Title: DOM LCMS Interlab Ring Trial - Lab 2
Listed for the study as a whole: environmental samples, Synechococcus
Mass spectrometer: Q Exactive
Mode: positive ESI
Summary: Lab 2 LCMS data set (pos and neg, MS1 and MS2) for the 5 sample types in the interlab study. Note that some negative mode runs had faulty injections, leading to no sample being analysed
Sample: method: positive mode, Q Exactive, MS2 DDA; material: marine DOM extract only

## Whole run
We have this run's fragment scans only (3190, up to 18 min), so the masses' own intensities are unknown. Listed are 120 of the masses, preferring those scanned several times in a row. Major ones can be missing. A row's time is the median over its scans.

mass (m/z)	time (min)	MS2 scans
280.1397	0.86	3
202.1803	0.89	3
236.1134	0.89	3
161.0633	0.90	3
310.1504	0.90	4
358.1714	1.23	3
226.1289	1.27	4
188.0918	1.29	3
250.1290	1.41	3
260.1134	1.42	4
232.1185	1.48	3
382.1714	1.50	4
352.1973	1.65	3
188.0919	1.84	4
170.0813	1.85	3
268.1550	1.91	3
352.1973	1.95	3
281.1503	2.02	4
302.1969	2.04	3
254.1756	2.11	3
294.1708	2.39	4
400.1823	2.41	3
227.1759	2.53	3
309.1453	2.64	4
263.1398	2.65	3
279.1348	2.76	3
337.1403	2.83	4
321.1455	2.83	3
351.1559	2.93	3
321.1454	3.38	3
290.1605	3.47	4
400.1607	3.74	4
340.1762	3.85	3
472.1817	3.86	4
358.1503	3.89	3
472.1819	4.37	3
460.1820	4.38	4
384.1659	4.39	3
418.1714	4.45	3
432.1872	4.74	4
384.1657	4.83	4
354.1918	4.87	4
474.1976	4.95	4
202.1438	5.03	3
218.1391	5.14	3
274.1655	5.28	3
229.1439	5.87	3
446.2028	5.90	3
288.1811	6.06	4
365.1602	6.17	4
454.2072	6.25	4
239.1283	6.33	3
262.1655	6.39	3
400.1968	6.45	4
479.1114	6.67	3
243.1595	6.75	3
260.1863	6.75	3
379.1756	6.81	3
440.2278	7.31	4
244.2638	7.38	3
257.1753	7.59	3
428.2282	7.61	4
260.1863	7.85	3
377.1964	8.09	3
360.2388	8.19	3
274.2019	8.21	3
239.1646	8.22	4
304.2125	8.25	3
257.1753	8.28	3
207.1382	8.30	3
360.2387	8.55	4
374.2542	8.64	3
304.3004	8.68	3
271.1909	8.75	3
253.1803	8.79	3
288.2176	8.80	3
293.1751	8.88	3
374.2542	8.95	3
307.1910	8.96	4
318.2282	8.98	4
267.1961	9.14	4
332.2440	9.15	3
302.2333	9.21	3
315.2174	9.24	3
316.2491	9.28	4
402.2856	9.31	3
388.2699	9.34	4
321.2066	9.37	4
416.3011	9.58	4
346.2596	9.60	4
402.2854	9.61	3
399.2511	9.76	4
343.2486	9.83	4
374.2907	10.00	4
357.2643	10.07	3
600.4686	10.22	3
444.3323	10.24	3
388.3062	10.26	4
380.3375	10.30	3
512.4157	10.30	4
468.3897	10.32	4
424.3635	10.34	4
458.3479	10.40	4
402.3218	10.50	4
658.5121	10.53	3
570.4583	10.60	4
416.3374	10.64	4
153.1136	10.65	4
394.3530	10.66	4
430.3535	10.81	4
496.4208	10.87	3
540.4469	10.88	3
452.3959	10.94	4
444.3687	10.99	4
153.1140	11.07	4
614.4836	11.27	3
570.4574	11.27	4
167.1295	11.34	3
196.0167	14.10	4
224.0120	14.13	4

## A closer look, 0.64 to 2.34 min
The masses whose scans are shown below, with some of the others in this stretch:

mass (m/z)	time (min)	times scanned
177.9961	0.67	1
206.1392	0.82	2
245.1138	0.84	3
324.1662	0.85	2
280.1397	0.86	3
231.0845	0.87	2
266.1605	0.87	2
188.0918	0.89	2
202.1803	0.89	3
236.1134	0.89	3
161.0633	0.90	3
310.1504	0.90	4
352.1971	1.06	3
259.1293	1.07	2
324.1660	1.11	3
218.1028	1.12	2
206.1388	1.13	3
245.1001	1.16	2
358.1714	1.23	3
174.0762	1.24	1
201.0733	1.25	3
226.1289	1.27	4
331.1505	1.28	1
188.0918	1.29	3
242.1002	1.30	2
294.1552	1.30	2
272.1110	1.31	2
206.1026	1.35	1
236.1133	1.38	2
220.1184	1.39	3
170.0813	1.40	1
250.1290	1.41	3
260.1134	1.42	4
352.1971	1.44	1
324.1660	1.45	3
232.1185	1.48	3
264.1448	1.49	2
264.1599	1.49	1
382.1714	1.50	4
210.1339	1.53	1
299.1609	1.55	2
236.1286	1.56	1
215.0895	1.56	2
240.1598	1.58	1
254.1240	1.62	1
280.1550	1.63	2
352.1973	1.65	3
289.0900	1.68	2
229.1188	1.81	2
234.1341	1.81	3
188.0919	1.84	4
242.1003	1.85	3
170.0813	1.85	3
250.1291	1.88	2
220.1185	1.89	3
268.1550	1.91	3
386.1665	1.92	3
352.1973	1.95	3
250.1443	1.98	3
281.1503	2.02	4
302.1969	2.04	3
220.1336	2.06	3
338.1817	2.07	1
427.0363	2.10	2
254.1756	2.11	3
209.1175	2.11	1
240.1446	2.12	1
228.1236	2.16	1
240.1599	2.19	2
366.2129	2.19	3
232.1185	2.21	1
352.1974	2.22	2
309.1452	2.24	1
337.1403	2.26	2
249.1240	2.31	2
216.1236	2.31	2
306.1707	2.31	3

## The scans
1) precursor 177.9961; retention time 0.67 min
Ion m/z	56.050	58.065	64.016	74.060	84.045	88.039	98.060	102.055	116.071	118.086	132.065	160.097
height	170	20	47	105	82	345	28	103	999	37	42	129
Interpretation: No confident formula. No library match.

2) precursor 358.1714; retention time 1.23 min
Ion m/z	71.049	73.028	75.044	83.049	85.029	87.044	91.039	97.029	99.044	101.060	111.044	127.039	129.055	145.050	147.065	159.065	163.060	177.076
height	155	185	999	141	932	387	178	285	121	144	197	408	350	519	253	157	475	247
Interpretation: C13H28NO10+; most likely C13H24O10 as [M+NH4]+. No structure assigned. (p = 0.99). Likely class: Organooxygen compounds.
Peaks: 71.049 C4H7O+; 73.028 C3H5O2+; 75.044 C3H7O2+; 83.049 C5H7O+; 85.029 C4H5O2+; 87.044 C4H7O2+; 91.039 C3H7O3+; 97.029 C5H5O2+; 99.044 C5H7O2+; 101.060 C5H9O2+; 111.044 C6H7O2+; 127.039 C6H7O3+; 129.055 C6H9O3+; 145.050 C6H9O4+; 147.065 C6H11O4+; 159.065 C7H11O4+; 163.060 C6H11O5+; 177.076 C7H13O5+

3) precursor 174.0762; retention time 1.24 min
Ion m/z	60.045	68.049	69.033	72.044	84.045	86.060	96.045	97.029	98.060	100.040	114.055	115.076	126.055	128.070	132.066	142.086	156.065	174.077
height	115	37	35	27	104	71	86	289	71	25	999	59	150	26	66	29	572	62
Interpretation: Composition C7H12NO4+; not identified further. (p = 1.00).
Peaks: 60.045 C2H6NO+; 84.045 C4H6NO+ loss of C3H6O3; 86.060 C4H8NO+ loss of C3H4O3; 96.045 C5H6NO+ loss of C2H6O3; 97.029 C5H5O2+ loss of C2H7NO2; 98.060 C5H8NO+ loss of C2H4O3; 114.055 C5H8NO2+ loss of C2H4O2; 115.076 C6H11O2+ loss of CHNO2; 126.055 C6H8NO2+ loss of CH4O2; 132.066 C5H10NO3+ loss of C2H2O; 156.065 C7H10NO3+ loss of H2O; 174.077 C7H12NO4+ (precursor)

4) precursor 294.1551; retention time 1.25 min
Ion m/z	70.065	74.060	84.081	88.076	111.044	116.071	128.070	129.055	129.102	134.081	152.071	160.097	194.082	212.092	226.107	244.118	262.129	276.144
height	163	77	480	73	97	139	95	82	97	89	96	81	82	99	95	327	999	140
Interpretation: C12H24NO7+; most likely C12H23NO7 as [M+H]+. No structure assigned. (p = 0.97). Likely class: Organooxygen compounds.
Peaks: 70.065 C4H8N+; 74.060 C3H8NO+; 84.081 C5H10N+; 88.076 C4H10NO+; 111.044 C6H7O2+; 116.071 C5H10NO2+; 128.070 C6H10NO2+; 129.055 C6H9O3+; 134.081 C5H12NO3+; 152.071 C8H10NO2+; 160.097 C7H14NO3+; 194.082 C10H12NO3+; 212.092 C10H14NO4+; 226.107 C11H16NO4+; 244.118 C11H18NO5+; 262.129 C11H20NO6+ loss of CH4O; 276.144 C12H22NO6+ loss of H2O

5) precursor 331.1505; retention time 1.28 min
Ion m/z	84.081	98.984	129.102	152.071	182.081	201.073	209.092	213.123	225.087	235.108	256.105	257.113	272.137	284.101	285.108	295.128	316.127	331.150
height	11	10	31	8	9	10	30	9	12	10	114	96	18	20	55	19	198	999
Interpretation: C14H23N2O7+; most likely C14H22N2O7 as [M+H]+. No structure assigned. (p = 0.97). Likely class: Carboxylic acids and derivatives.
Peaks: 84.081 C5H10N+; 129.102 C6H13N2O+; 152.071 C8H10NO2+; 182.081 C9H12NO3+; 209.092 C10H13N2O3+; 213.123 C10H17N2O3+; 225.087 C10H13N2O4+; 235.108 C12H15N2O3+; 256.105 C11H16N2O5+•; 257.113 C11H17N2O5+ loss of C3H6O2; 284.101 C12H16N2O6+•; 285.108 C12H17N2O6+ loss of C2H6O; 295.128 C14H19N2O5+ loss of 2 H2O; 316.127 C13H20N2O7+•; 331.150 C14H23N2O7+ (precursor)

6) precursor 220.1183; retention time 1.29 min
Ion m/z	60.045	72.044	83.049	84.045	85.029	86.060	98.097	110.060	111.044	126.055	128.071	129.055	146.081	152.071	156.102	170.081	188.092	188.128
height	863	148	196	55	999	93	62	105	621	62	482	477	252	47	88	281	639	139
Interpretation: C9H18NO5+; most likely C9H17NO5 as [M+H]+. No structure assigned. (p = 0.99).
Peaks: 60.045 C2H6NO+; 72.044 C3H6NO+; 83.049 C5H7O+; 84.045 C4H6NO+; 85.029 C4H5O2+; 86.060 C4H8NO+; 98.097 C6H12N+; 110.060 C6H8NO+; 111.044 C6H7O2+; 126.055 C6H8NO2+; 128.071 C6H10NO2+ loss of C3H8O3; 129.055 C6H9O3+ loss of C3H9NO2; 146.081 C6H12NO3+ loss of C3H6O2; 152.071 C8H10NO2+; 156.102 C8H14NO2+ loss of CH2O2 + H2O; 170.081 C8H12NO3+; 188.092 C8H14NO4+ loss of CH4O

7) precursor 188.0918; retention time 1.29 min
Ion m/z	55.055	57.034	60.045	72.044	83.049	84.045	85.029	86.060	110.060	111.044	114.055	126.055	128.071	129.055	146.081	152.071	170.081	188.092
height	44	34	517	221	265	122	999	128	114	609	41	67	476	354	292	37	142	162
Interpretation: Composition C8H14NO4+; not identified further. (p = 1.00). Likely class: Organooxygen compounds. May be an in-source fragment.
Peaks: 55.055 C4H7+; 60.045 C2H6NO+; 72.044 C3H6NO+; 83.049 C5H7O+; 84.045 C4H6NO+; 85.029 C4H5O2+; 86.060 C4H8NO+; 110.060 C6H8NO+ loss of C2H6O3; 111.044 C6H7O2+ loss of C2H7NO2; 114.055 C5H8NO2+ loss of C3H6O2; 126.055 C6H8NO2+ loss of C2H6O2; 128.071 C6H10NO2+ loss of C2H4O2; 129.055 C6H9O3+ loss of C2H5NO; 146.081 C6H12NO3+ loss of C2H2O; 170.081 C8H12NO3+ loss of H2O; 188.092 C8H14NO4+ (precursor)

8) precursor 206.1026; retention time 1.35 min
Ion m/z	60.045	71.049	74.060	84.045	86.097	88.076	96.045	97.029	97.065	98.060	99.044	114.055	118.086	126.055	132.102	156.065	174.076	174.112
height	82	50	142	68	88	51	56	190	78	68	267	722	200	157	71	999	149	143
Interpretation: Composition C8H16NO5+; not identified further. (p = 1.00).
Peaks: 60.045 C2H6NO+; 71.049 C4H7O+; 74.060 C3H8NO+; 84.045 C4H6NO+; 86.097 C5H12N+; 88.076 C4H10NO+; 96.045 C5H6NO+; 97.029 C5H5O2+; 97.065 C6H9O+; 98.060 C5H8NO+; 99.044 C5H7O2+; 114.055 C5H8NO2+ loss of C3H8O3; 118.086 C5H12NO2+ loss of C3H4O3; 126.055 C6H8NO2+; 132.102 C6H14NO2+ loss of C2H2O3; 156.065 C7H10NO3+; 174.076 C7H12NO4+ loss of CH4O

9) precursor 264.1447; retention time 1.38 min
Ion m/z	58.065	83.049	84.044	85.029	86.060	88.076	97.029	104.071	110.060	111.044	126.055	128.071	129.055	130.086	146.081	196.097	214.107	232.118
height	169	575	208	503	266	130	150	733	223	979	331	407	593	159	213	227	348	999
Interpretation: C11H22NO6+; most likely C11H21NO6 as [M+H]+. No structure assigned. (p = 0.96). Likely class: Organooxygen compounds.
Peaks: 58.065 C3H8N+; 83.049 C5H7O+; 84.044 C4H6NO+; 85.029 C4H5O2+; 86.060 C4H8NO+; 88.076 C4H10NO+; 97.029 C5H5O2+; 104.071 C4H10NO2+; 110.060 C6H8NO+; 111.044 C6H7O2+; 126.055 C6H8NO2+; 128.071 C6H10NO2+; 129.055 C6H9O3+; 130.086 C6H12NO2+; 146.081 C6H12NO3+; 196.097 C10H14NO3+; 214.107 C10H16NO4+; 232.118 C10H18NO5+ loss of CH4O

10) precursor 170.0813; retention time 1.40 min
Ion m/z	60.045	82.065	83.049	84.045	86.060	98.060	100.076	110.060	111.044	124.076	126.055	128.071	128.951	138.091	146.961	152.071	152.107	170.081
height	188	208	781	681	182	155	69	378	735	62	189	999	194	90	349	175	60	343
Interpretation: Composition C8H12NO3+; not identified further. May be an in-source fragment. (p = 1.00).
Peaks: 60.045 C2H6NO+; 82.065 C5H8N+ loss of C3H4O3; 83.049 C5H7O+ loss of C3H5NO2; 84.045 C4H6NO+ loss of C4H6O2; 86.060 C4H8NO+ loss of C4H4O2; 98.060 C5H8NO+ loss of C3H4O2; 100.076 C5H10NO+ loss of C3H2O2; 110.060 C6H8NO+ loss of C2H4O2; 111.044 C6H7O2+ loss of C2H5NO; 124.076 C7H10NO+ loss of CH2O2; 126.055 C6H8NO2+ loss of C2H4O; 128.071 C6H10NO2+ loss of C2H2O; 152.071 C8H10NO2+ loss of H2O; 170.081 C8H12NO3+ (precursor)

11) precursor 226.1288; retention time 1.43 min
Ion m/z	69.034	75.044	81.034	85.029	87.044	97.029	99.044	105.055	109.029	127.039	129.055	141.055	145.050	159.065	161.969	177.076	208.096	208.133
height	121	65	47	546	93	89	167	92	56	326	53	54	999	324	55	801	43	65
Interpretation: C8H20NO6+; most likely C8H16O6 as [M+NH4]+. No structure assigned. (p = 0.97). Likely class: Organooxygen compounds.
Peaks: 69.034 C4H5O+; 75.044 C3H7O2+; 81.034 C5H5O+; 85.029 C4H5O2+; 87.044 C4H7O2+; 97.029 C5H5O2+; 99.044 C5H7O2+; 105.055 C4H9O3+; 109.029 C6H5O2+; 127.039 C6H7O3+; 129.055 C6H9O3+; 141.055 C7H9O3+; 145.050 C6H9O4+; 159.065 C7H11O4+; 177.076 C7H13O5+

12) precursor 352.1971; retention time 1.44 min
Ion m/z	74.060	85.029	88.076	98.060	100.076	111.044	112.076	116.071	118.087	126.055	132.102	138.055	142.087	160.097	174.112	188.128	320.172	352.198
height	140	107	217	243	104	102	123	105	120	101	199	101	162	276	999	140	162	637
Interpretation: C15H30NO8+; most likely C15H29NO8 as [M+H]+. No structure assigned. (p = 0.95).
Peaks: 74.060 C3H8NO+; 85.029 C4H5O2+; 88.076 C4H10NO+; 98.060 C5H8NO+; 100.076 C5H10NO+; 111.044 C6H7O2+; 112.076 C6H10NO+; 116.071 C5H10NO2+; 118.087 C5H12NO2+; 126.055 C6H8NO2+; 132.102 C6H14NO2+; 138.055 C7H8NO2+; 142.087 C7H12NO2+; 160.097 C7H14NO3+; 174.112 C8H16NO3+; 188.128 C9H18NO3+; 320.172 C14H26NO7+ loss of CH4O; 352.198 C15H30NO8+ (precursor)

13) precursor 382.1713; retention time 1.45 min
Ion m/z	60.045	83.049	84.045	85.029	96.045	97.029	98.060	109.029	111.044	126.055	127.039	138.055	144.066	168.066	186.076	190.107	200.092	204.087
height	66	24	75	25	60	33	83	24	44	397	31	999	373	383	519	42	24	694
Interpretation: C15H28NO10+; most likely C15H27NO10 as [M+H]+. No structure assigned. (p = 0.99). Likely class: Organooxygen compounds.
Peaks: 60.045 C2H6NO+; 84.045 C4H6NO+; 96.045 C5H6NO+; 98.060 C5H8NO+; 111.044 C6H7O2+; 126.055 C6H8NO2+; 138.055 C7H8NO2+; 144.066 C6H10NO3+; 168.066 C8H10NO3+; 186.076 C8H12NO4+; 190.107 C8H16NO4+; 204.087 C8H14NO5+

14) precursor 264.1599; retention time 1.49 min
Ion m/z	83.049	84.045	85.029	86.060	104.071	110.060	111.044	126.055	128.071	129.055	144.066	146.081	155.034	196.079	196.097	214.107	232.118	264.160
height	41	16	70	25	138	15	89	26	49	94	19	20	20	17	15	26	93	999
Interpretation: Composition C15H22NO3+; not identified further. (p = 1.00).
Peaks: 83.049 C5H7O+; 84.045 C4H6NO+; 85.029 C4H5O2+; 86.060 C4H8NO+; 104.071 C4H10NO2+; 110.060 C6H8NO+; 111.044 C6H7O2+; 126.055 C6H8NO2+; 128.071 C6H10NO2+; 129.055 C6H9O3+; 144.066 C6H10NO3+; 146.081 C6H12NO3+; 196.097 C10H14NO3+ loss of C5H8; 264.160 C15H22NO3+ (precursor)

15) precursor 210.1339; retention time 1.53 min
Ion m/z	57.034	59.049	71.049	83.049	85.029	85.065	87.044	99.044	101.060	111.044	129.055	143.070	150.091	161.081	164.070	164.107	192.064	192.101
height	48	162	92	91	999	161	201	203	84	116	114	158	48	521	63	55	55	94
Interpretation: C8H20NO5+; most likely C8H16O5 as [M+NH4]+. No structure assigned. (p = 0.95). Likely class: Organooxygen compounds.
Peaks: 57.034 C3H5O+; 59.049 C3H7O+; 71.049 C4H7O+; 83.049 C5H7O+; 85.029 C4H5O2+; 85.065 C5H9O+; 87.044 C4H7O2+; 99.044 C5H7O2+; 101.060 C5H9O2+; 111.044 C6H7O2+; 129.055 C6H9O3+; 143.070 C7H11O3+; 161.081 C7H13O4+

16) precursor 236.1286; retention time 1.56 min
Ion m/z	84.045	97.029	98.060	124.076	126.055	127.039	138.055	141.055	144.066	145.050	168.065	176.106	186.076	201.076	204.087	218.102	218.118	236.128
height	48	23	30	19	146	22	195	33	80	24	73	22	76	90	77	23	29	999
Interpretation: Composition C13H18NO3+; not identified further. (p = 0.97).
Peaks: 84.045 C4H6NO+; 97.029 C5H5O2+; 98.060 C5H8NO+; 124.076 C7H10NO+; 126.055 C6H8NO2+; 127.039 C6H7O3+; 138.055 C7H8NO2+ loss of C6H10O; 141.055 C7H9O3+ loss of C6H9N; 144.066 C6H10NO3+ loss of C7H8; 168.065 C8H10NO3+ loss of C5H8; 176.106 C11H14NO+ loss of C2H4O2; 218.118 C13H16NO2+ loss of H2O; 236.128 C13H18NO3+ (precursor)

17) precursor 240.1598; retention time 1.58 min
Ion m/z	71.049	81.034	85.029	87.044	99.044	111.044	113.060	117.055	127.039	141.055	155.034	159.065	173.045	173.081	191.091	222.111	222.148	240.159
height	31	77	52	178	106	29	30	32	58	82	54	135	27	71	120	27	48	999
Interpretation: Composition C13H22NO3+; not identified further. (p = 0.91).
Peaks: 71.049 C4H7O+; 81.034 C5H5O+; 85.029 C4H5O2+; 87.044 C4H7O2+; 99.044 C5H7O2+; 111.044 C6H7O2+; 113.060 C6H9O2+; 117.055 C5H9O3+; 127.039 C6H7O3+; 141.055 C7H9O3+ loss of C6H13N; 222.148 C13H20NO2+ loss of H2O; 240.159 C13H22NO3+ (precursor)

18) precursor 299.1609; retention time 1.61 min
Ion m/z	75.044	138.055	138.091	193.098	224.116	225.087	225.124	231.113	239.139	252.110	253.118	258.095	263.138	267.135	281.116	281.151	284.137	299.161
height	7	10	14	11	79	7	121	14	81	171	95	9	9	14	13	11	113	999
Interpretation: C14H23N2O5+; most likely C14H22N2O5 as [M+H]+. No structure assigned. (p = 0.97). Likely class: Carboxylic acids and derivatives.
Peaks: 138.055 C7H8NO2+; 138.091 C8H12NO+; 193.098 C10H13N2O2+; 224.116 C11H16N2O3+•; 225.087 C10H13N2O4+ loss of C4H10O; 225.124 C11H17N2O3+ loss of C3H6O2; 231.113 C13H15N2O2+; 239.139 C12H19N2O3+ loss of C2H4O2; 252.110 C12H16N2O4+•; 253.118 C12H17N2O4+ loss of C2H6O; 263.138 C14H19N2O3+ loss of 2 H2O; 267.135 C13H19N2O4+ loss of CH4O; 281.151 C14H21N2O4+ loss of H2O; 284.137 C13H20N2O5+•; 299.161 C14H23N2O5+ (precursor)

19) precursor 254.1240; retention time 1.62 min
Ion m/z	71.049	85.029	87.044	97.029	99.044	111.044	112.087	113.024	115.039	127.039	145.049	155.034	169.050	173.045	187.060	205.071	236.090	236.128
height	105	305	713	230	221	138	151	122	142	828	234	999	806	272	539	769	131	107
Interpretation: C9H20NO7+; most likely C9H16O7 as [M+NH4]+. No structure assigned. (p = 0.97).
Peaks: 71.049 C4H7O+; 85.029 C4H5O2+; 87.044 C4H7O2+; 97.029 C5H5O2+; 99.044 C5H7O2+; 111.044 C6H7O2+; 113.024 C5H5O3+; 115.039 C5H7O3+; 127.039 C6H7O3+; 145.049 C6H9O4+; 155.034 C7H7O4+; 169.050 C8H9O4+; 173.045 C7H9O5+; 187.060 C8H11O5+; 205.071 C8H13O6+

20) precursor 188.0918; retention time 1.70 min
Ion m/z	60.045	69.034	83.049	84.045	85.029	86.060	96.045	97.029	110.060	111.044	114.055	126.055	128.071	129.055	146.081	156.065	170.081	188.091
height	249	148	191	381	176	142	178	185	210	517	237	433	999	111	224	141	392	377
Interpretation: Composition C8H14NO4+; not identified further. (p = 1.00). Likely class: Organooxygen compounds. May be an in-source fragment.
Peaks: 60.045 C2H6NO+; 69.034 C4H5O+; 83.049 C5H7O+; 84.045 C4H6NO+; 85.029 C4H5O2+; 86.060 C4H8NO+; 96.045 C5H6NO+ loss of C3H8O3; 97.029 C5H5O2+ loss of C3H9NO2; 110.060 C6H8NO+ loss of C2H6O3; 111.044 C6H7O2+ loss of C2H7NO2; 114.055 C5H8NO2+ loss of C3H6O2; 126.055 C6H8NO2+ loss of C2H6O2; 128.071 C6H10NO2+ loss of C2H4O2; 129.055 C6H9O3+ loss of C2H5NO; 146.081 C6H12NO3+ loss of C2H2O; 156.065 C7H10NO3+ loss of CH4O; 170.081 C8H12NO3+ loss of H2O; 188.091 C8H14NO4+ (precursor)

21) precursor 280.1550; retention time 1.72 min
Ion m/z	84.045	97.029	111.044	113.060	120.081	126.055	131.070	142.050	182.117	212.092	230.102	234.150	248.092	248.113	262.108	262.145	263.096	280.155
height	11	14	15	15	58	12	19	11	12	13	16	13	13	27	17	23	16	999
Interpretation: Composition C15H22NO4+; not identified further. (p = 0.96).
Peaks: 84.045 C4H6NO+; 97.029 C5H5O2+; 111.044 C6H7O2+; 113.060 C6H9O2+; 120.081 C8H10N+; 126.055 C6H8NO2+; 131.070 C6H11O3+; 142.050 C6H8NO3+; 182.117 C10H16NO2+ loss of C5H6O2; 212.092 C10H14NO4+ loss of C5H8; 234.150 C14H20NO2+ loss of CH2O2; 262.145 C15H20NO3+ loss of H2O; 280.155 C15H22NO4+ (precursor)

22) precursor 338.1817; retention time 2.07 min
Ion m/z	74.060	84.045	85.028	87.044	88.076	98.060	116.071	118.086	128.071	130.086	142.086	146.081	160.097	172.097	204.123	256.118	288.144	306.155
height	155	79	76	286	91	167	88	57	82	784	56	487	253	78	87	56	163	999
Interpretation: C14H28NO8+; most likely C14H27NO8 as [M+H]+. No structure assigned. (p = 0.99). Likely class: Organooxygen compounds.
Peaks: 74.060 C3H8NO+; 84.045 C4H6NO+; 85.028 C4H5O2+; 87.044 C4H7O2+; 88.076 C4H10NO+; 98.060 C5H8NO+; 116.071 C5H10NO2+; 118.086 C5H12NO2+; 128.071 C6H10NO2+; 130.086 C6H12NO2+; 142.086 C7H12NO2+; 146.081 C6H12NO3+; 160.097 C7H14NO3+; 172.097 C8H14NO3+; 204.123 C9H18NO4+; 256.118 C12H18NO5+; 288.144 C13H22NO6+; 306.155 C13H24NO7+ loss of CH4O

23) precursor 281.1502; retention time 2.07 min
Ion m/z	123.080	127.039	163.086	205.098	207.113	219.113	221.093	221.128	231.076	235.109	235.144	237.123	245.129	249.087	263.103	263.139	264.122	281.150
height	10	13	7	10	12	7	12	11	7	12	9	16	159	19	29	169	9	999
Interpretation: Composition C14H21N2O4+; not identified further. (p = 0.99).
Peaks: 127.039 C6H7O3+; 163.086 C9H11N2O+; 205.098 C11H13N2O2+ loss of C3H8O2; 207.113 C11H15N2O2+ loss of C3H6O2; 219.113 C12H15N2O2+ loss of C2H6O2; 221.093 C11H13N2O3+ loss of C3H8O; 221.128 C12H17N2O2+ loss of C2H4O2; 235.144 C13H19N2O2+ loss of CH2O2; 237.123 C12H17N2O3+ loss of C2H4O; 245.129 C14H17N2O2+ loss of 2 H2O; 263.139 C14H19N2O3+ loss of H2O; 281.150 C14H21N2O4+ (precursor)
Possible structures for C14H20N2O4 [M+H]+ (probability): NCCCC(NC(Cc1ccccc1)C(=O)O)C(=O)O: 0.16; 2,5-bis(propylamino)terephthalic acid, CCCNc1cc(C(=O)O)c(NCCC)cc1C(=O)O: 0.09; something else: 0.75

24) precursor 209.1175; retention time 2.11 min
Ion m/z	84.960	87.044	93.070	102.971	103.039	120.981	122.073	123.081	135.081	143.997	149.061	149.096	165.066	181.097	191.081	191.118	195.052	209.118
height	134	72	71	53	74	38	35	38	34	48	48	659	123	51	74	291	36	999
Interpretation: Composition C12H17O3+; not identified further. (p = 0.97).
Peaks: 87.044 C4H7O2+; 93.070 C7H9+; 103.039 C4H7O3+; 135.081 C9H11O+ loss of C3H6O2; 149.096 C10H13O+ loss of C2H4O2; 209.118 C12H17O3+ (precursor)

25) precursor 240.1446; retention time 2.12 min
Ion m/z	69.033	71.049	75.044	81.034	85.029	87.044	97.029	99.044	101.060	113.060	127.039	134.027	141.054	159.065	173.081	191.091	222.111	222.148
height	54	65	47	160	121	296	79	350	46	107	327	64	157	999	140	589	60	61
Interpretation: C9H22NO6+; most likely C9H18O6 as [M+NH4]+. No structure assigned. (p = 0.95).
Peaks: 69.033 C4H5O+; 71.049 C4H7O+; 75.044 C3H7O2+; 81.034 C5H5O+; 85.029 C4H5O2+; 87.044 C4H7O2+; 97.029 C5H5O2+; 99.044 C5H7O2+; 101.060 C5H9O2+; 113.060 C6H9O2+; 127.039 C6H7O3+; 141.054 C7H9O3+; 159.065 C7H11O4+; 173.081 C8H13O4+; 191.091 C8H15O5+

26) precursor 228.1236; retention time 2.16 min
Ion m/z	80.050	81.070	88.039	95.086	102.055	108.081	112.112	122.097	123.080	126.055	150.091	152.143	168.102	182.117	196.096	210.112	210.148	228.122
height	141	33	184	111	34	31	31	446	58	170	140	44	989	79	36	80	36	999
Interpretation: C11H18NO4+; most likely C11H17NO4 as [M+H]+. No structure assigned. (p = 0.71). Likely class: Carboxylic acids and derivatives.
Peaks: 80.050 C5H6N+; 88.039 C3H6NO2+; 95.086 C7H11+; 122.097 C8H12N+; 126.055 C6H8NO2+; 150.091 C9H12NO+ loss of C2H6O3; 168.102 C9H14NO2+ loss of C2H4O2; 182.117 C10H16NO2+ loss of CH2O2; 210.112 C11H16NO3+ loss of H2O; 228.122 C11H18NO4+ (precursor)

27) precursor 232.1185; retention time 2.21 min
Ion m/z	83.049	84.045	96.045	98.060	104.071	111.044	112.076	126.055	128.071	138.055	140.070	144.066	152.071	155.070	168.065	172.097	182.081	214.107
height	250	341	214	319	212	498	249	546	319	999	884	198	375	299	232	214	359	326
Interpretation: Composition C10H18NO5+; not identified further. (p = 1.00).
Peaks: 83.049 C5H7O+; 84.045 C4H6NO+; 96.045 C5H6NO+; 98.060 C5H8NO+; 104.071 C4H10NO2+; 111.044 C6H7O2+; 112.076 C6H10NO+; 126.055 C6H8NO2+; 128.071 C6H10NO2+; 138.055 C7H8NO2+; 140.070 C7H10NO2+ loss of C3H8O3; 144.066 C6H10NO3+ loss of C4H8O2; 152.071 C8H10NO2+; 155.070 C8H11O3+ loss of C2H7NO2; 168.065 C8H10NO3+; 172.097 C8H14NO3+ loss of C2H4O2; 182.081 C9H12NO3+; 214.107 C10H16NO4+ loss of H2O

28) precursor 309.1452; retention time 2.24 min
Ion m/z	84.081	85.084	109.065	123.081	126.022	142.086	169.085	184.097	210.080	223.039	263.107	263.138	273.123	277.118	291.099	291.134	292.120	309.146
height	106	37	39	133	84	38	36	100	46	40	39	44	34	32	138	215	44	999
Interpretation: Composition C15H21N2O5+; not identified further. (p = 0.99).
Peaks: 84.081 C5H10N+; 109.065 C7H9O+; 142.086 C7H12NO2+; 169.085 C9H13O3+; 184.097 C9H14NO3+; 210.080 C13H10N2O+•; 263.138 C14H19N2O3+ loss of CH2O2; 273.123 C15H17N2O3+ loss of 2 H2O; 277.118 C14H17N2O4+ loss of CH4O; 291.134 C15H19N2O4+ loss of H2O; 309.146 C15H21N2O5+ (precursor)

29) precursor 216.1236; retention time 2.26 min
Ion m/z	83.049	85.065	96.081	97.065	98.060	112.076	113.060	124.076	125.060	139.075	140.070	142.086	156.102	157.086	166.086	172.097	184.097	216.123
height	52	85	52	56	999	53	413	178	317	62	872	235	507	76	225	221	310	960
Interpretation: Composition C10H18NO4+; not identified further. (p = 1.00).
Peaks: 83.049 C5H7O+; 85.065 C5H9O+; 96.081 C6H10N+; 97.065 C6H9O+; 98.060 C5H8NO+; 112.076 C6H10NO+; 113.060 C6H9O2+; 124.076 C7H10NO+ loss of C3H8O3; 125.060 C7H9O2+ loss of C3H9NO2; 139.075 C8H11O2+ loss of C2H7NO2; 140.070 C7H10NO2+ loss of C3H8O2; 142.086 C7H12NO2+ loss of C3H6O2; 156.102 C8H14NO2+ loss of C2H4O2; 157.086 C8H13O3+ loss of C2H5NO; 166.086 C9H12NO2+; 172.097 C8H14NO3+ loss of C2H4O; 184.097 C9H14NO3+ loss of CH4O; 216.123 C10H18NO4+ (precursor)

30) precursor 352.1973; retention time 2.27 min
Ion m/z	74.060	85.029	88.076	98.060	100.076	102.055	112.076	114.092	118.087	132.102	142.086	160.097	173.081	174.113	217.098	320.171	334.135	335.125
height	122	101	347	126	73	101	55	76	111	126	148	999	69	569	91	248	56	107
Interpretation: C15H30NO8+; most likely C15H29NO8 as [M+H]+. No structure assigned. (p = 0.97). Likely class: Organooxygen compounds.
Peaks: 74.060 C3H8NO+; 85.029 C4H5O2+; 88.076 C4H10NO+; 98.060 C5H8NO+; 100.076 C5H10NO+; 102.055 C4H8NO2+; 112.076 C6H10NO+; 114.092 C6H12NO+; 118.087 C5H12NO2+; 132.102 C6H14NO2+; 142.086 C7H12NO2+; 160.097 C7H14NO3+; 173.081 C8H13O4+; 174.113 C8H16NO3+; 320.171 C14H26NO7+ loss of CH4O

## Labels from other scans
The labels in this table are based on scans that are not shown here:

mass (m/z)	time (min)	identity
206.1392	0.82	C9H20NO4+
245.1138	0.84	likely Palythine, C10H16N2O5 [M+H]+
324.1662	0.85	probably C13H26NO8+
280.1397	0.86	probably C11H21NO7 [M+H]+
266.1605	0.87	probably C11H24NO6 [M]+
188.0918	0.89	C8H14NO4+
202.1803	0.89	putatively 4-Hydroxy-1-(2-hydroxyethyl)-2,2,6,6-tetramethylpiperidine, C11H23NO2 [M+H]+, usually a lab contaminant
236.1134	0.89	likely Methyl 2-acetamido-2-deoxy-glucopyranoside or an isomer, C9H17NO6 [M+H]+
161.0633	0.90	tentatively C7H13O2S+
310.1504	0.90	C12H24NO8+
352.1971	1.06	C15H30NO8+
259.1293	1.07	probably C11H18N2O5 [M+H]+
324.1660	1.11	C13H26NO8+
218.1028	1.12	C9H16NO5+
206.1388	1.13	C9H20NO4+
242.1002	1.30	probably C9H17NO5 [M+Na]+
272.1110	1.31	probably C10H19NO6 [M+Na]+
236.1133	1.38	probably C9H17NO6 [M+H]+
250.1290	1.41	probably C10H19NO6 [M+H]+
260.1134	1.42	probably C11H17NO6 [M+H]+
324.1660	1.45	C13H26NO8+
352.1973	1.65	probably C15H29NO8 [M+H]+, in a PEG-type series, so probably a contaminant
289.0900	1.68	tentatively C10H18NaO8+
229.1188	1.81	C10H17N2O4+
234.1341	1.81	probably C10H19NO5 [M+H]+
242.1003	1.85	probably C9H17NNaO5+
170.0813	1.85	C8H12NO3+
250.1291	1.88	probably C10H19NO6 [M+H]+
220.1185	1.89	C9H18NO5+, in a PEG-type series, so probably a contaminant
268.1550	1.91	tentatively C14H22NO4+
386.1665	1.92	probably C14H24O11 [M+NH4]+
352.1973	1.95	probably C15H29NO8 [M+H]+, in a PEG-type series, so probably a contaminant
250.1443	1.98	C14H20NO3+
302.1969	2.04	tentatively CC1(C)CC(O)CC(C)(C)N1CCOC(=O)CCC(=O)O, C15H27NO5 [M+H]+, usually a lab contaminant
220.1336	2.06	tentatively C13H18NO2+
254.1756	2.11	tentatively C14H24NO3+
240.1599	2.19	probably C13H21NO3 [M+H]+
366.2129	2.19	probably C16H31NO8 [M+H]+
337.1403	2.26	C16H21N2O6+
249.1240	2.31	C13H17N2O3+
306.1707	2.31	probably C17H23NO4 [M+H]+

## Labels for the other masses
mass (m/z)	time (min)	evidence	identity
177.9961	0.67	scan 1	unassigned
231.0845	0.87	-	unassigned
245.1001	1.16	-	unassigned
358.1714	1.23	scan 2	probably C13H24O10 [M+NH4]+
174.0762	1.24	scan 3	C7H12NO4+
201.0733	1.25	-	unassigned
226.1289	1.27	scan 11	probably C8H16O6 [M+NH4]+
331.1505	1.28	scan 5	probably C14H22N2O7 [M+H]+
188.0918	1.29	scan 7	C8H14NO4+
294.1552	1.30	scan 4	probably C12H23NO7 [M+H]+
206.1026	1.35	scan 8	C8H16NO5+
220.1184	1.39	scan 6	probably C9H17NO5 [M+H]+, in a PEG-type series, so probably a contaminant
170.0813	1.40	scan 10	C8H12NO3+
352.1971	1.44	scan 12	probably C15H29NO8 [M+H]+, in a PEG-type series, so probably a contaminant
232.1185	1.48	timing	probably [M+H-H2O]+ of the molecule that gives 250.1290 (C10H19NO6)
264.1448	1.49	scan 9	probably C11H21NO6 [M+H]+, in a PEG-type series, so probably a contaminant
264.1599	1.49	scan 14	C15H22NO3+
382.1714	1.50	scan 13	probably C15H27NO10 [M+H]+
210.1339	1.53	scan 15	probably C8H16O5 [M+NH4]+
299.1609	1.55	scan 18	probably C14H22N2O5 [M+H]+
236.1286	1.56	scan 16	C13H18NO3+
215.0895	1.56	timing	probably [M+Na]+ of the molecule that gives 210.1339 (C8H16O5)
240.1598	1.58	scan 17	C13H22NO3+
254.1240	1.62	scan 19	probably C9H16O7 [M+NH4]+
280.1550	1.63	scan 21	C15H22NO4+
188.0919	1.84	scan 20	C8H14NO4+
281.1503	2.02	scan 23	C14H21N2O4+
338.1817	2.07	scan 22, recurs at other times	probably C14H27NO8 [M+H]+ (perhaps background, or a peak's tail)
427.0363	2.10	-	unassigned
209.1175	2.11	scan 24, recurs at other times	C12H17O3+ (perhaps background, or a peak's tail)
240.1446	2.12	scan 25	probably C9H18O6 [M+NH4]+
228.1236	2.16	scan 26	probably C11H17NO4 [M+H]+
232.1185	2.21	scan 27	C10H18NO5+
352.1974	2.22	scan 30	probably C15H29NO8 [M+H]+, in a PEG-type series, so probably a contaminant
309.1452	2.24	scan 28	C15H21N2O5+
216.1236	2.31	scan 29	C10H18NO4+

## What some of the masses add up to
- At 1.41 min, 2 masses probably come from one molecule, C10H19NO6: 250.1290 [M+H]+ and 232.1185 [M+H-H2O]+.
- At 1.53 min, 2 masses probably come from one molecule, C8H16O5: 210.1339 [M+NH4]+ and 215.0895 [M+Na]+.